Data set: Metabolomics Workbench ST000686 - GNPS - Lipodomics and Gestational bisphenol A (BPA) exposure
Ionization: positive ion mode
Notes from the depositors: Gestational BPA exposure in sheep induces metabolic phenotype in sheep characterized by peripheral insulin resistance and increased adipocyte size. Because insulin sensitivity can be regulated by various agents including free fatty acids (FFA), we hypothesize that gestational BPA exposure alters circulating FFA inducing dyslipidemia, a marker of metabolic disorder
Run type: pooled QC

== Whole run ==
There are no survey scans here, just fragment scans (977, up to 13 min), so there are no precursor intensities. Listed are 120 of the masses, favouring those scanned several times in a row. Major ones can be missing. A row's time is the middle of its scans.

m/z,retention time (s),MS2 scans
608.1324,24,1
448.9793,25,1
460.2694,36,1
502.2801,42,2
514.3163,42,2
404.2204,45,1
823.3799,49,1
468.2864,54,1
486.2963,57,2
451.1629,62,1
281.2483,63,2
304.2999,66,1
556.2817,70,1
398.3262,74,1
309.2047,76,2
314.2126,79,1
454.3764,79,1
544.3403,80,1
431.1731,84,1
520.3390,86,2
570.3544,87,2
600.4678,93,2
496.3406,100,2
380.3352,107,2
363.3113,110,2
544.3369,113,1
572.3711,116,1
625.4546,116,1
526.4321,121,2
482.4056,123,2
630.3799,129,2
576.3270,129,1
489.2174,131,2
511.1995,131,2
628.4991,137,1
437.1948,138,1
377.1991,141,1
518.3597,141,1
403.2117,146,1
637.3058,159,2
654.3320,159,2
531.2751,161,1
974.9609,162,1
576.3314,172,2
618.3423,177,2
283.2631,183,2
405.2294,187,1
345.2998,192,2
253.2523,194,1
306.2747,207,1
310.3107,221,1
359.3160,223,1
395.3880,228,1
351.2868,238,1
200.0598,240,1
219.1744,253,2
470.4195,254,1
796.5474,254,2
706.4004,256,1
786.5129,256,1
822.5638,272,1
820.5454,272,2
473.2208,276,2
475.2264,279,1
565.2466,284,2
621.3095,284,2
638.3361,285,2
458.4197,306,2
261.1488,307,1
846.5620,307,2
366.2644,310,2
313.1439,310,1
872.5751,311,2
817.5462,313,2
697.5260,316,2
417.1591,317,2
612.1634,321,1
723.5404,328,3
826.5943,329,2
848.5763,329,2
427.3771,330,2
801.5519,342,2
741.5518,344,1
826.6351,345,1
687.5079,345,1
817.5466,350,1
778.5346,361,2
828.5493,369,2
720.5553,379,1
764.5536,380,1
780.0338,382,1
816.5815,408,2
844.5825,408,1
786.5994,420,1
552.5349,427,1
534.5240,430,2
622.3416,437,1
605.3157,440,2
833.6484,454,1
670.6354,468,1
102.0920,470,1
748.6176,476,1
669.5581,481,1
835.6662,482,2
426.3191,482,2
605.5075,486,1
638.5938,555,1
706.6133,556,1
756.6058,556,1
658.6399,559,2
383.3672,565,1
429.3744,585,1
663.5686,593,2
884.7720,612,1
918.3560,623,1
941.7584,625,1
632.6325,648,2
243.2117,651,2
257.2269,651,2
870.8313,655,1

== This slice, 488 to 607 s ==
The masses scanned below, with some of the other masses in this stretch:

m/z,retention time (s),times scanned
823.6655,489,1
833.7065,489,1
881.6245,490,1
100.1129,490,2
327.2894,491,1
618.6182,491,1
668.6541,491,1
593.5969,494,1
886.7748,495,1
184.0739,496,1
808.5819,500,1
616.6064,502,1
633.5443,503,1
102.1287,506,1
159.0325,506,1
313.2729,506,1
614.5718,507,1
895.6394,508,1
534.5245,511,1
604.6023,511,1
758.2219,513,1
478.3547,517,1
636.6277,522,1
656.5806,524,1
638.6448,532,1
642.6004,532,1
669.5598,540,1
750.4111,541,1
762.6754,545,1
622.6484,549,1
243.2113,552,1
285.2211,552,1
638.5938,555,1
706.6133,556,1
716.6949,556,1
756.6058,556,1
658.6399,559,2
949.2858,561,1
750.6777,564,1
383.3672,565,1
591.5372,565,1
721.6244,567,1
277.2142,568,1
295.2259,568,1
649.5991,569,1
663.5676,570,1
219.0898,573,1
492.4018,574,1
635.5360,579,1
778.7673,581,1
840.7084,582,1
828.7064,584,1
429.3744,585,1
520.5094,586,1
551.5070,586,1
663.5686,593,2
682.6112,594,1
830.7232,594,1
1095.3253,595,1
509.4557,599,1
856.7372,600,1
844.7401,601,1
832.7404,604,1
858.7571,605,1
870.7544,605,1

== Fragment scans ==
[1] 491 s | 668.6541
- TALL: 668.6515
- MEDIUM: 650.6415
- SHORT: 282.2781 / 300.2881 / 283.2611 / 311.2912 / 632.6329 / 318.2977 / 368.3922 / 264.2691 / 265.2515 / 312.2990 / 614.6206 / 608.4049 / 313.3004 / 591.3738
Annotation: A weak lead: Cer 42:0;O3, C42H85NO4, [M+H]+.
Peak formulas, by exact mass: m/z 668.6515 precursor; m/z 650.6415 C42H84NO3+ (loss of H2O); m/z 632.6329 C42H82NO2+ (loss of 2 H2O); m/z 318.2977 C18H40NO3+; m/z 300.2881 C18H38NO2+; m/z 283.2611 C18H35O2+; m/z 282.2781 C18H36NO+; m/z 264.2691 C18H34N+

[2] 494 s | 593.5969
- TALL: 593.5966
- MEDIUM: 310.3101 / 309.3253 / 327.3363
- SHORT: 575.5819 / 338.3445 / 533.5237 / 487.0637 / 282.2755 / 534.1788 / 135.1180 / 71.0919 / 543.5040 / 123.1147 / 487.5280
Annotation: Likely CCCCCCCCCCCCCCCCCC(=O)NCCNC(=O)CCCCCCCCCCCCCCCCC or a close isomer (C38H76N2O2, [M+H]+).
Peak formulas, by exact mass: m/z 593.5966 precursor; m/z 338.3445 C22H44NO+; m/z 327.3363 C20H43N2O+; m/z 310.3101 C20H40NO+; m/z 309.3253 C20H41N2+

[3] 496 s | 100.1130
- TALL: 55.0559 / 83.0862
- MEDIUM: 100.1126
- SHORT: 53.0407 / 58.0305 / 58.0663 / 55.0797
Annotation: Composition C6H14N+; not identified further. Much of the strong signal is not assigned to this ion.

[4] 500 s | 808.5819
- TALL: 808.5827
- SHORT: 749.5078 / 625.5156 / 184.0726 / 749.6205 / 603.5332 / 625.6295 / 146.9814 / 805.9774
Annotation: A weak lead: PC 36:2, C44H84NO8P, [M+Na]+.
Peak formulas, by exact mass: m/z 808.5827 precursor; m/z 749.5078 C41H75NaO8P+ (loss of C3H9N); m/z 625.6295 C42H82NaO+; m/z 146.9814 C2H5NaO4P+

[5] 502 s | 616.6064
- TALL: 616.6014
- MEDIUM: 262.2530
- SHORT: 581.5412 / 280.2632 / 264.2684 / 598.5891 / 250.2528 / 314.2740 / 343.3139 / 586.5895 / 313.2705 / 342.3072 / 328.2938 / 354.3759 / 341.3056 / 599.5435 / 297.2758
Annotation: Likely the lipid Cer 41:2;O2 (C41H79NO3, [M+H-H2O]+).
Peak formulas, by exact mass: m/z 616.6014 precursor; m/z 598.5891 C41H76NO+ (loss of H2O); m/z 586.5895 C40H76NO+ (loss of CH2O); m/z 354.3759 C23H48NO+; m/z 280.2632 C18H34NO+; m/z 264.2684 C18H34N+; m/z 262.2530 C18H32N+; m/z 250.2528 C17H32N+

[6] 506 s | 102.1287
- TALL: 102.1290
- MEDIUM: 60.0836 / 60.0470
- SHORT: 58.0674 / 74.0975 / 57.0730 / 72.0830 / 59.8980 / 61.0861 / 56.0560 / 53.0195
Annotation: Best ion formula, uncertain: C6H16N+.

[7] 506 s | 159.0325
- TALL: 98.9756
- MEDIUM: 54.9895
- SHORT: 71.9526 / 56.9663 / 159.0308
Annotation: Likely inorganic or metal-containing ion.

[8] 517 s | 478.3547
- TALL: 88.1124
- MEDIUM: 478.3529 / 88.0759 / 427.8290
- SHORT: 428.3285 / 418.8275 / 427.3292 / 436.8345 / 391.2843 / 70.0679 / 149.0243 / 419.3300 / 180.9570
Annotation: Ranked ion formulas (unconfirmed): C28H48NO5+, score 0.21. Fragments with one fitting formula: 88.1124 C5H14N+, 88.0759 C4H10NO+.

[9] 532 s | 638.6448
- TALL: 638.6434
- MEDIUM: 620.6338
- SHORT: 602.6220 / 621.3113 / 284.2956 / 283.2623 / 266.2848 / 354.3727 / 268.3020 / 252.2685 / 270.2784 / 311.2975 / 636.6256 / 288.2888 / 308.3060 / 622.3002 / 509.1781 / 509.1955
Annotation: Likely the lipid Cer 41:0;O2 (C41H83NO3, [M+H]+).
Peak formulas, by exact mass: m/z 638.6434 precursor; m/z 620.6338 C41H82NO2+ (loss of H2O); m/z 602.6220 C41H80NO+ (loss of 2 H2O); m/z 354.3727 C23H48NO+; m/z 284.2956 C18H38NO+; m/z 283.2623 C18H35O2+; m/z 270.2784 C17H36NO+; m/z 268.3020 C18H38N+; m/z 266.2848 C18H36N+; m/z 252.2685 C17H34N+

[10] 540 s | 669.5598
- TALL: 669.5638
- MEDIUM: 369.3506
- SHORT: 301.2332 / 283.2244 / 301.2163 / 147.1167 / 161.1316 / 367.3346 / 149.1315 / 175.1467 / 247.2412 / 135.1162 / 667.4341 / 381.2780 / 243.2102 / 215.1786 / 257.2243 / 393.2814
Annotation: C47H73O2+; most likely C47H72O2 as [M+H]+. No structure assigned.
Ranked candidates for C47H72O2 [M+H]+: CC(C=CC1=C(C)CCCC1(C)C)=CC=CC(C)=CC(=O)OC1CCC2(C)C(=CCC3C2CCC2(C)C(C(C)CCCC(C)C)CCC32)C1, p=0.23; CC(C=CC1=C(C)CCCC1(C)C)=CC=CC(C)=CC(=O)OC1CCC2(C)C(=CCC3C4CC(C(C)CCCC(C)C)CC4(C)CCC32)C1, p=0.11; none of these, p=0.66
Peak formulas, by exact mass: m/z 669.5638 precursor; m/z 369.3506 C27H45+; m/z 367.3346 C27H43+; m/z 301.2163 C20H29O2+; m/z 161.1316 C12H17+; m/z 147.1167 C11H15+

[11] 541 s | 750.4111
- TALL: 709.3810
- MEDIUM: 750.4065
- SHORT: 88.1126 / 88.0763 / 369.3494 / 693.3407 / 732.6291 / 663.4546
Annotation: Fragments with one fitting formula: 88.1126 C5H14N+, 88.0763 C4H10NO+.

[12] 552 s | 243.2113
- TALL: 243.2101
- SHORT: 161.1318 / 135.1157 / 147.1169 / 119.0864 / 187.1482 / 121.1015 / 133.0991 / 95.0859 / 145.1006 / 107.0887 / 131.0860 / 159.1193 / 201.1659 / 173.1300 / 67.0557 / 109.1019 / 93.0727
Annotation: Composition C18H27+; not identified further.
Peak formulas, by exact mass: m/z 243.2101 precursor; m/z 187.1482 C14H19+ (loss of C4H8); m/z 161.1318 C12H17+ (loss of C6H10); m/z 147.1169 C11H15+ (loss of C7H12); m/z 145.1006 C11H13+ (loss of C7H14); m/z 135.1157 C10H15+; m/z 131.0860 C10H11+; m/z 121.1015 C9H13+; m/z 119.0864 C9H11+; m/z 109.1019 C8H13+; m/z 95.0859 C7H11+

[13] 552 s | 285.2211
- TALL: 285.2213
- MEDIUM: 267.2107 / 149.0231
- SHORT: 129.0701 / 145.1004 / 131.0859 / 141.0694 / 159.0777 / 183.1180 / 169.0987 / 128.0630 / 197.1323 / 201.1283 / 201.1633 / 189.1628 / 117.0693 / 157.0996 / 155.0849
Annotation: Composition C20H29O+; not identified further.
Peak formulas, by exact mass: m/z 285.2213 precursor; m/z 267.2107 C20H27+ (loss of H2O); m/z 201.1633 C15H21+ (loss of C5H8O); m/z 201.1283 C14H17O+ (loss of C6H12); m/z 197.1323 C15H17+ (loss of C5H12O); m/z 189.1628 C14H21+ (loss of C6H8O); m/z 183.1180 C14H15+; m/z 155.0849 C12H11+; m/z 145.1004 C11H13+; m/z 141.0694 C11H9+; m/z 131.0859 C10H11+; m/z 129.0701 C10H9+; m/z 117.0693 C9H9+

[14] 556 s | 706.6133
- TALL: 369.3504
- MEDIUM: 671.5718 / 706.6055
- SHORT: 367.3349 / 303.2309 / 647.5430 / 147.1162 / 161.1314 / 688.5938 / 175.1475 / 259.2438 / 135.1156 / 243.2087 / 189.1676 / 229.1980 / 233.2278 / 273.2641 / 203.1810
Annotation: Lipid CE 20:4;O (C47H76O3, [M+NH4]+); chains and positions are not fixed.
Peak formulas, by exact mass: m/z 706.6055 precursor; m/z 671.5718 C47H75O2+ (loss of H2O + NH3); m/z 647.5430 C44H71O3+ (loss of C3H9N); m/z 369.3504 C27H45+; m/z 367.3349 C27H43+; m/z 303.2309 C20H31O2+

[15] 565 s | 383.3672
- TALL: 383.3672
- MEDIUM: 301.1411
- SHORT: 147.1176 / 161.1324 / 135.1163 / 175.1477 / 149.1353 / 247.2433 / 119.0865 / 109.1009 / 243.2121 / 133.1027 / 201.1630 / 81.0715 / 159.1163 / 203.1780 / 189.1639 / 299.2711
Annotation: Composition C28H47+; not identified further.
Ranked candidates: Campesterol, CC(C)C(C)CCC(C)C1CCC2C3CC=C4CC(O)CCC4(C)C3CCC12C as [M+H-H2O]+, p=0.13; C=C1CCC2(C)C(=CCC3C2CCC2(C)C(C(C)CCCC(C)C)CCC32)C1 as [M+H]+, p=0.07; 6alpha-hydroxycampestanol, CC(C)C(C)CCC(C)C1CCC2C3CC(O)C4CC(O)CCC4(C)C3CCC12C as [M+H-2H2O]+, p=0.04; none of these, p=0.76
Peak formulas, by exact mass: m/z 383.3672 precursor; m/z 299.2711 C22H35+ (loss of C6H12); m/z 247.2433 C18H31+; m/z 243.2121 C18H27+; m/z 203.1780 C15H23+; m/z 201.1630 C15H21+; m/z 189.1639 C14H21+; m/z 175.1477 C13H19+; m/z 161.1324 C12H17+; m/z 159.1163 C12H15+; m/z 147.1176 C11H15+; m/z 135.1163 C10H15+; m/z 133.1027 C10H13+; m/z 119.0865 C9H11+; m/z 109.1009 C8H13+

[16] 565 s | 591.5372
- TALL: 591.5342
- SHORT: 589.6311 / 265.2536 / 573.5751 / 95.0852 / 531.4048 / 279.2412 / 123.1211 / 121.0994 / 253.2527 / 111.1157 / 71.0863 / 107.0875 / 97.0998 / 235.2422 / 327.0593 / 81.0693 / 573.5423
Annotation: Best ion formula, uncertain: C38H71O4+.

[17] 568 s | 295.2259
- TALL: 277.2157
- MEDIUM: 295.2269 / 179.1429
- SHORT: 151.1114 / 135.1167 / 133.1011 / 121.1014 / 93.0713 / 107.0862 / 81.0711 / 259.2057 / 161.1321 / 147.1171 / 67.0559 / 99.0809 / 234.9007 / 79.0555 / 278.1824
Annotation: Composition C18H31O3+; not identified further.
Peak formulas, by exact mass: m/z 295.2269 precursor; m/z 277.2157 C18H29O2+ (loss of H2O); m/z 259.2057 C18H27O+ (loss of 2 H2O); m/z 179.1429 C12H19O+; m/z 161.1321 C12H17+; m/z 151.1114 C10H15O+; m/z 147.1171 C11H15+; m/z 135.1167 C10H15+; m/z 133.1011 C10H13+; m/z 121.1014 C9H13+; m/z 107.0862 C8H11+; m/z 99.0809 C6H11O+; m/z 93.0713 C7H9+; m/z 81.0711 C6H9+

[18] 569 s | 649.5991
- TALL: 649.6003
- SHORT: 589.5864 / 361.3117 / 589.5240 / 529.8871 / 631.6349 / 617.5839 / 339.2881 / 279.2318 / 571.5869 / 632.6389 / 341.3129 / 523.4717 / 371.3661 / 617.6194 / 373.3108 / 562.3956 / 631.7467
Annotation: Unassigned.

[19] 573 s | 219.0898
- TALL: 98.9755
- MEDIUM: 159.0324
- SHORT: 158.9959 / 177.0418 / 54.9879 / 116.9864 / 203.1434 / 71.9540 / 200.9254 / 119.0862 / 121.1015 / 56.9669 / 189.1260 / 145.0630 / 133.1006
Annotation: Likely metal adduct ion.

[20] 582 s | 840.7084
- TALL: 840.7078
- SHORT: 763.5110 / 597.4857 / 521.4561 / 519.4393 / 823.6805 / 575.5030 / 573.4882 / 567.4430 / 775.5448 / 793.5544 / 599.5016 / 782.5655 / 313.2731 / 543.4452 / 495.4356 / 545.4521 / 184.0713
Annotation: [M+NH4]+ of TG 50:6, C53H90O6 (rule-based lipid annotation).
Peak formulas, by exact mass: m/z 840.7078 precursor; m/z 823.6805 C53H91O6+ (loss of NH3); m/z 599.5016 C39H67O4+; m/z 597.4857 C39H65O4+; m/z 575.5030 C37H67O4+; m/z 573.4882 C37H65O4+; m/z 567.4430 C37H59O4+; m/z 545.4521 C35H61O4+; m/z 543.4452 C35H59O4+; m/z 521.4561 C33H61O4+; m/z 519.4393 C33H59O4+; m/z 313.2731 C19H37O3+

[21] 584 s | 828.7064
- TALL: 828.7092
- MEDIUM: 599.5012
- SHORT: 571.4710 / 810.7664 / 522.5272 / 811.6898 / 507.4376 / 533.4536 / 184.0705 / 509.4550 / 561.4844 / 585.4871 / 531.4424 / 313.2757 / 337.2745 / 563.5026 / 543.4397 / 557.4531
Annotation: triacylglycerol; TG 49:5; C52H90O6; [M+NH4]+.
Peak formulas, by exact mass: m/z 828.7092 precursor; m/z 599.5012 C39H67O4+; m/z 585.4871 C38H65O4+; m/z 571.4710 C37H63O4+; m/z 563.5026 C36H67O4+; m/z 561.4844 C36H65O4+; m/z 557.4531 C36H61O4+; m/z 543.4397 C35H59O4+; m/z 533.4536 C34H61O4+; m/z 531.4424 C34H59O4+; m/z 522.5272 C34H68NO2+; m/z 509.4550 C32H61O4+; m/z 507.4376 C32H59O4+; m/z 337.2745 C21H37O3+; m/z 313.2757 C19H37O3+

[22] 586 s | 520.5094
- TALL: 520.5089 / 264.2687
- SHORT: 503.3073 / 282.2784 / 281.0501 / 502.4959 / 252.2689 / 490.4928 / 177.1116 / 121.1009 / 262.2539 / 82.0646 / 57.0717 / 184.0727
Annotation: ceramide; Cer 18:1;O2/16:0; C34H67NO3; [M+H-H2O]+.
Peak formulas, by exact mass: m/z 520.5089 precursor; m/z 502.4959 C34H64NO+ (loss of H2O); m/z 282.2784 C18H36NO+; m/z 264.2687 C18H34N+; m/z 252.2689 C17H34N+

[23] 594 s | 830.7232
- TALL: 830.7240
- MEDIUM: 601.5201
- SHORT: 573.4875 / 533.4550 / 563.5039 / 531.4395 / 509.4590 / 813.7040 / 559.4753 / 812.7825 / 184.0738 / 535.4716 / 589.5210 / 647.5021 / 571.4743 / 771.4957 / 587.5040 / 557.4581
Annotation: Level 3: TG 49:4 | C52H92O6 | [M+NH4]+.
Peak formulas, by exact mass: m/z 830.7240 precursor; m/z 813.7040 C52H93O6+ (loss of NH3); m/z 601.5201 C39H69O4+; m/z 589.5210 C38H69O4+; m/z 587.5040 C38H67O4+; m/z 573.4875 C37H65O4+; m/z 571.4743 C37H63O4+; m/z 563.5039 C36H67O4+; m/z 559.4753 C36H63O4+; m/z 557.4581 C36H61O4+; m/z 535.4716 C34H63O4+; m/z 533.4550 C34H61O4+; m/z 531.4395 C34H59O4+; m/z 509.4590 C32H61O4+

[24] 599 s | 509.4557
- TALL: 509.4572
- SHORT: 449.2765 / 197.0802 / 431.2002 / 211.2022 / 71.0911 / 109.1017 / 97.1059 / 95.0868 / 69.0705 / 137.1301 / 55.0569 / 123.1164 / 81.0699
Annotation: Fragments with one fitting formula: 109.1017 C8H13+, 95.0868 C7H11+, 81.0699 C6H9+, 69.0705 C5H9+.

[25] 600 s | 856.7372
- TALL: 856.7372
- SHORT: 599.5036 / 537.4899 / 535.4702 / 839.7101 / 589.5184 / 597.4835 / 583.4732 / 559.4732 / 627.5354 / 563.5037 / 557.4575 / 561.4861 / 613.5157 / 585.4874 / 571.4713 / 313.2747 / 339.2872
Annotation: Level 3: TG 51:5 | C54H94O6 | [M+NH4]+.
Peak formulas, by exact mass: m/z 856.7372 precursor; m/z 839.7101 C54H95O6+ (loss of NH3); m/z 627.5354 C41H71O4+; m/z 613.5157 C40H69O4+; m/z 599.5036 C39H67O4+; m/z 597.4835 C39H65O4+; m/z 589.5184 C38H69O4+; m/z 585.4874 C38H65O4+; m/z 583.4732 C38H63O4+; m/z 571.4713 C37H63O4+; m/z 563.5037 C36H67O4+; m/z 561.4861 C36H65O4+; m/z 559.4732 C36H63O4+; m/z 557.4575 C36H61O4+; m/z 537.4899 C34H65O4+; m/z 535.4702 C34H63O4+; m/z 339.2872 C21H39O3+; m/z 313.2747 C19H37O3+

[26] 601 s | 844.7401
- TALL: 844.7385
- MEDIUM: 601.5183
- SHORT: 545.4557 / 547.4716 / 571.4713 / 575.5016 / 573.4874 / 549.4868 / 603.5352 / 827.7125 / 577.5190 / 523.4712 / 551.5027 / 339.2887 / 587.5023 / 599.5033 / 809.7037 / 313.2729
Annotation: [M+NH4]+ of TG 50:4, C53H94O6 (rule-based lipid annotation). Sum composition; the individual chains are not resolved.
Peak formulas, by exact mass: m/z 844.7385 precursor; m/z 827.7125 C53H95O6+ (loss of NH3); m/z 809.7037 C53H93O5+ (loss of H2O + NH3); m/z 603.5352 C39H71O4+; m/z 601.5183 C39H69O4+; m/z 599.5033 C39H67O4+; m/z 587.5023 C38H67O4+; m/z 577.5190 C37H69O4+; m/z 575.5016 C37H67O4+; m/z 573.4874 C37H65O4+; m/z 571.4713 C37H63O4+; m/z 551.5027 C35H67O4+; m/z 549.4868 C35H65O4+; m/z 547.4716 C35H63O4+; m/z 545.4557 C35H61O4+; m/z 523.4712 C33H63O4+; m/z 339.2887 C21H39O3+; m/z 313.2729 C19H37O3+

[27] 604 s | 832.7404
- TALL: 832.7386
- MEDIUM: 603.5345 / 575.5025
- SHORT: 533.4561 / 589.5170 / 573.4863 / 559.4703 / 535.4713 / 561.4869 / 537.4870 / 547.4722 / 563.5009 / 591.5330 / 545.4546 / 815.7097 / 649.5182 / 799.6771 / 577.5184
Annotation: Lipid: TG 49:3 (C52H94O6, [M+NH4]+).
Peak formulas, by exact mass: m/z 832.7386 precursor; m/z 603.5345 C39H71O4+; m/z 589.5170 C38H69O4+; m/z 575.5025 C37H67O4+; m/z 573.4863 C37H65O4+; m/z 563.5009 C36H67O4+; m/z 561.4869 C36H65O4+; m/z 559.4703 C36H63O4+; m/z 547.4722 C35H63O4+; m/z 537.4870 C34H65O4+; m/z 535.4713 C34H63O4+; m/z 533.4561 C34H61O4+

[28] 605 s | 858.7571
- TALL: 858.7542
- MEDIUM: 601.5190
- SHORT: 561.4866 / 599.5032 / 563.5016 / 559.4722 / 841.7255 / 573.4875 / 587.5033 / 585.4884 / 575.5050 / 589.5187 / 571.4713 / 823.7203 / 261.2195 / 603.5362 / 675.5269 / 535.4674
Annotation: [M+NH4]+ of TG 51:4, C54H96O6 (rule-based lipid annotation). Sum composition; the individual chains are not resolved.
Peak formulas, by exact mass: m/z 858.7542 precursor; m/z 841.7255 C54H97O6+ (loss of NH3); m/z 823.7203 C54H95O5+ (loss of H2O + NH3); m/z 603.5362 C39H71O4+; m/z 601.5190 C39H69O4+; m/z 599.5032 C39H67O4+; m/z 589.5187 C38H69O4+; m/z 587.5033 C38H67O4+; m/z 585.4884 C38H65O4+; m/z 575.5050 C37H67O4+; m/z 573.4875 C37H65O4+; m/z 571.4713 C37H63O4+; m/z 563.5016 C36H67O4+; m/z 561.4866 C36H65O4+; m/z 559.4722 C36H63O4+; m/z 261.2195 C18H29O+

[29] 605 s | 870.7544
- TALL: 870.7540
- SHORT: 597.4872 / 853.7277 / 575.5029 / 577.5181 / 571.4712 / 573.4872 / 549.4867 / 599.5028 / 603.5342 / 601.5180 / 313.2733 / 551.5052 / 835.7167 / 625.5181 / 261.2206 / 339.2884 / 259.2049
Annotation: Lipid: TG 52:5 (C55H96O6, [M+NH4]+).
Peak formulas, by exact mass: m/z 870.7540 precursor; m/z 853.7277 C55H97O6+ (loss of NH3); m/z 835.7167 C55H95O5+ (loss of H2O + NH3); m/z 625.5181 C41H69O4+; m/z 603.5342 C39H71O4+; m/z 601.5180 C39H69O4+; m/z 599.5028 C39H67O4+; m/z 597.4872 C39H65O4+; m/z 577.5181 C37H69O4+; m/z 575.5029 C37H67O4+; m/z 573.4872 C37H65O4+; m/z 571.4712 C37H63O4+; m/z 551.5052 C35H67O4+; m/z 549.4867 C35H65O4+; m/z 339.2884 C21H39O3+; m/z 313.2733 C19H37O3+; m/z 261.2206 C18H29O+; m/z 259.2049 C18H27O+

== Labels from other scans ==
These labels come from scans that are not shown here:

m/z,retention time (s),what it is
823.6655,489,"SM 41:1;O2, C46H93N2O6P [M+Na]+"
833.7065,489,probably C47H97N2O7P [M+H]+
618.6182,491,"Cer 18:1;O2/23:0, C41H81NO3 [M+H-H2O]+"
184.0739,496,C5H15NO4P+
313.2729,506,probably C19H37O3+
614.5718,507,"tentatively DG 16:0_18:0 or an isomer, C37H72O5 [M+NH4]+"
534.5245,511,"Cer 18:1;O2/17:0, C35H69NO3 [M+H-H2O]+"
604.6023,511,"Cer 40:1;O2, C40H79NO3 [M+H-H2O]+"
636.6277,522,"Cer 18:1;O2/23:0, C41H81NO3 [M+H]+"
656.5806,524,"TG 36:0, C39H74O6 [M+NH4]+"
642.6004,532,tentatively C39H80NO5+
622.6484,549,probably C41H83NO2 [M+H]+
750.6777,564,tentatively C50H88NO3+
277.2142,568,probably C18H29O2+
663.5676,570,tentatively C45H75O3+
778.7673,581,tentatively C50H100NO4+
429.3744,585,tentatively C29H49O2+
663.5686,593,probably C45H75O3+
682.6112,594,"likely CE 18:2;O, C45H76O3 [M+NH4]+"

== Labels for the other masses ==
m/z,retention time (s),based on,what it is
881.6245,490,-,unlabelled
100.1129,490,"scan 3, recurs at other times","probably C6H14N+ (the spectrum may be mixed) (perhaps background, or a peak's tail)"
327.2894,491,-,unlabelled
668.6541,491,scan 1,"tentatively Cer 42:0;O3, C42H85NO4 [M+H]+"
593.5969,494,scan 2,"likely CCCCCCCCCCCCCCCCCC(=O)NCCNC(=O)CCCCCCCCCCCCCCCCC or an isomer, C38H76N2O2 [M+H]+, usually a lab contaminant"
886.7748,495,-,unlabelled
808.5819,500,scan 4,"tentatively PC 36:2, C44H84NO8P [M+Na]+"
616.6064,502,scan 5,"likely Cer 41:2;O2, C41H79NO3 [M+H-H2O]+"
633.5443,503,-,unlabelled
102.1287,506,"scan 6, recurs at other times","tentatively C6H16N+ (perhaps background, or a peak's tail)"
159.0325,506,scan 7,probably an inorganic or metal-containing ion
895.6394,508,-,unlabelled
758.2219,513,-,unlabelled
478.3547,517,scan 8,unlabelled
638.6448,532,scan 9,"likely Cer 41:0;O2, C41H83NO3 [M+H]+"
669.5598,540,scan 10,probably C47H72O2 [M+H]+
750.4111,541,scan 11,unlabelled
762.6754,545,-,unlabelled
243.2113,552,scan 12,C18H27+
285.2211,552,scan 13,C20H29O+
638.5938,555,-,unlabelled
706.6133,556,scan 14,"CE 20:4;O, C47H76O3 [M+NH4]+"
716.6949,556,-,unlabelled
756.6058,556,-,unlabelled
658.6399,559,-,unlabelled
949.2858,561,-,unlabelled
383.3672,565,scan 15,C28H47+
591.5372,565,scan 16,tentatively C38H71O4+
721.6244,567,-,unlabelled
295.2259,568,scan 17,C18H31O3+
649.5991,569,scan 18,unlabelled
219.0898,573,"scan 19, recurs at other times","probably a metal adduct ion (perhaps background, or a peak's tail)"
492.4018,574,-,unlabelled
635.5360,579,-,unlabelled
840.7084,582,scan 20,"TG 50:6, C53H90O6 [M+NH4]+"
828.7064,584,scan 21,"TG 49:5, C52H90O6 [M+NH4]+"
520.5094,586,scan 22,"Cer 18:1;O2/16:0, C34H67NO3 [M+H-H2O]+"
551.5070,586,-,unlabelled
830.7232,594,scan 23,"TG 49:4, C52H92O6 [M+NH4]+"
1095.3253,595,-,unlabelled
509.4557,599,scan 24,unlabelled
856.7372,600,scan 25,"TG 51:5, C54H94O6 [M+NH4]+"
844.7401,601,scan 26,"TG 50:4, C53H94O6 [M+NH4]+"
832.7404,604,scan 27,"TG 49:3, C52H94O6 [M+NH4]+"
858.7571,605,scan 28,"TG 51:4, C54H96O6 [M+NH4]+"
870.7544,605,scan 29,"TG 52:5, C55H96O6 [M+NH4]+"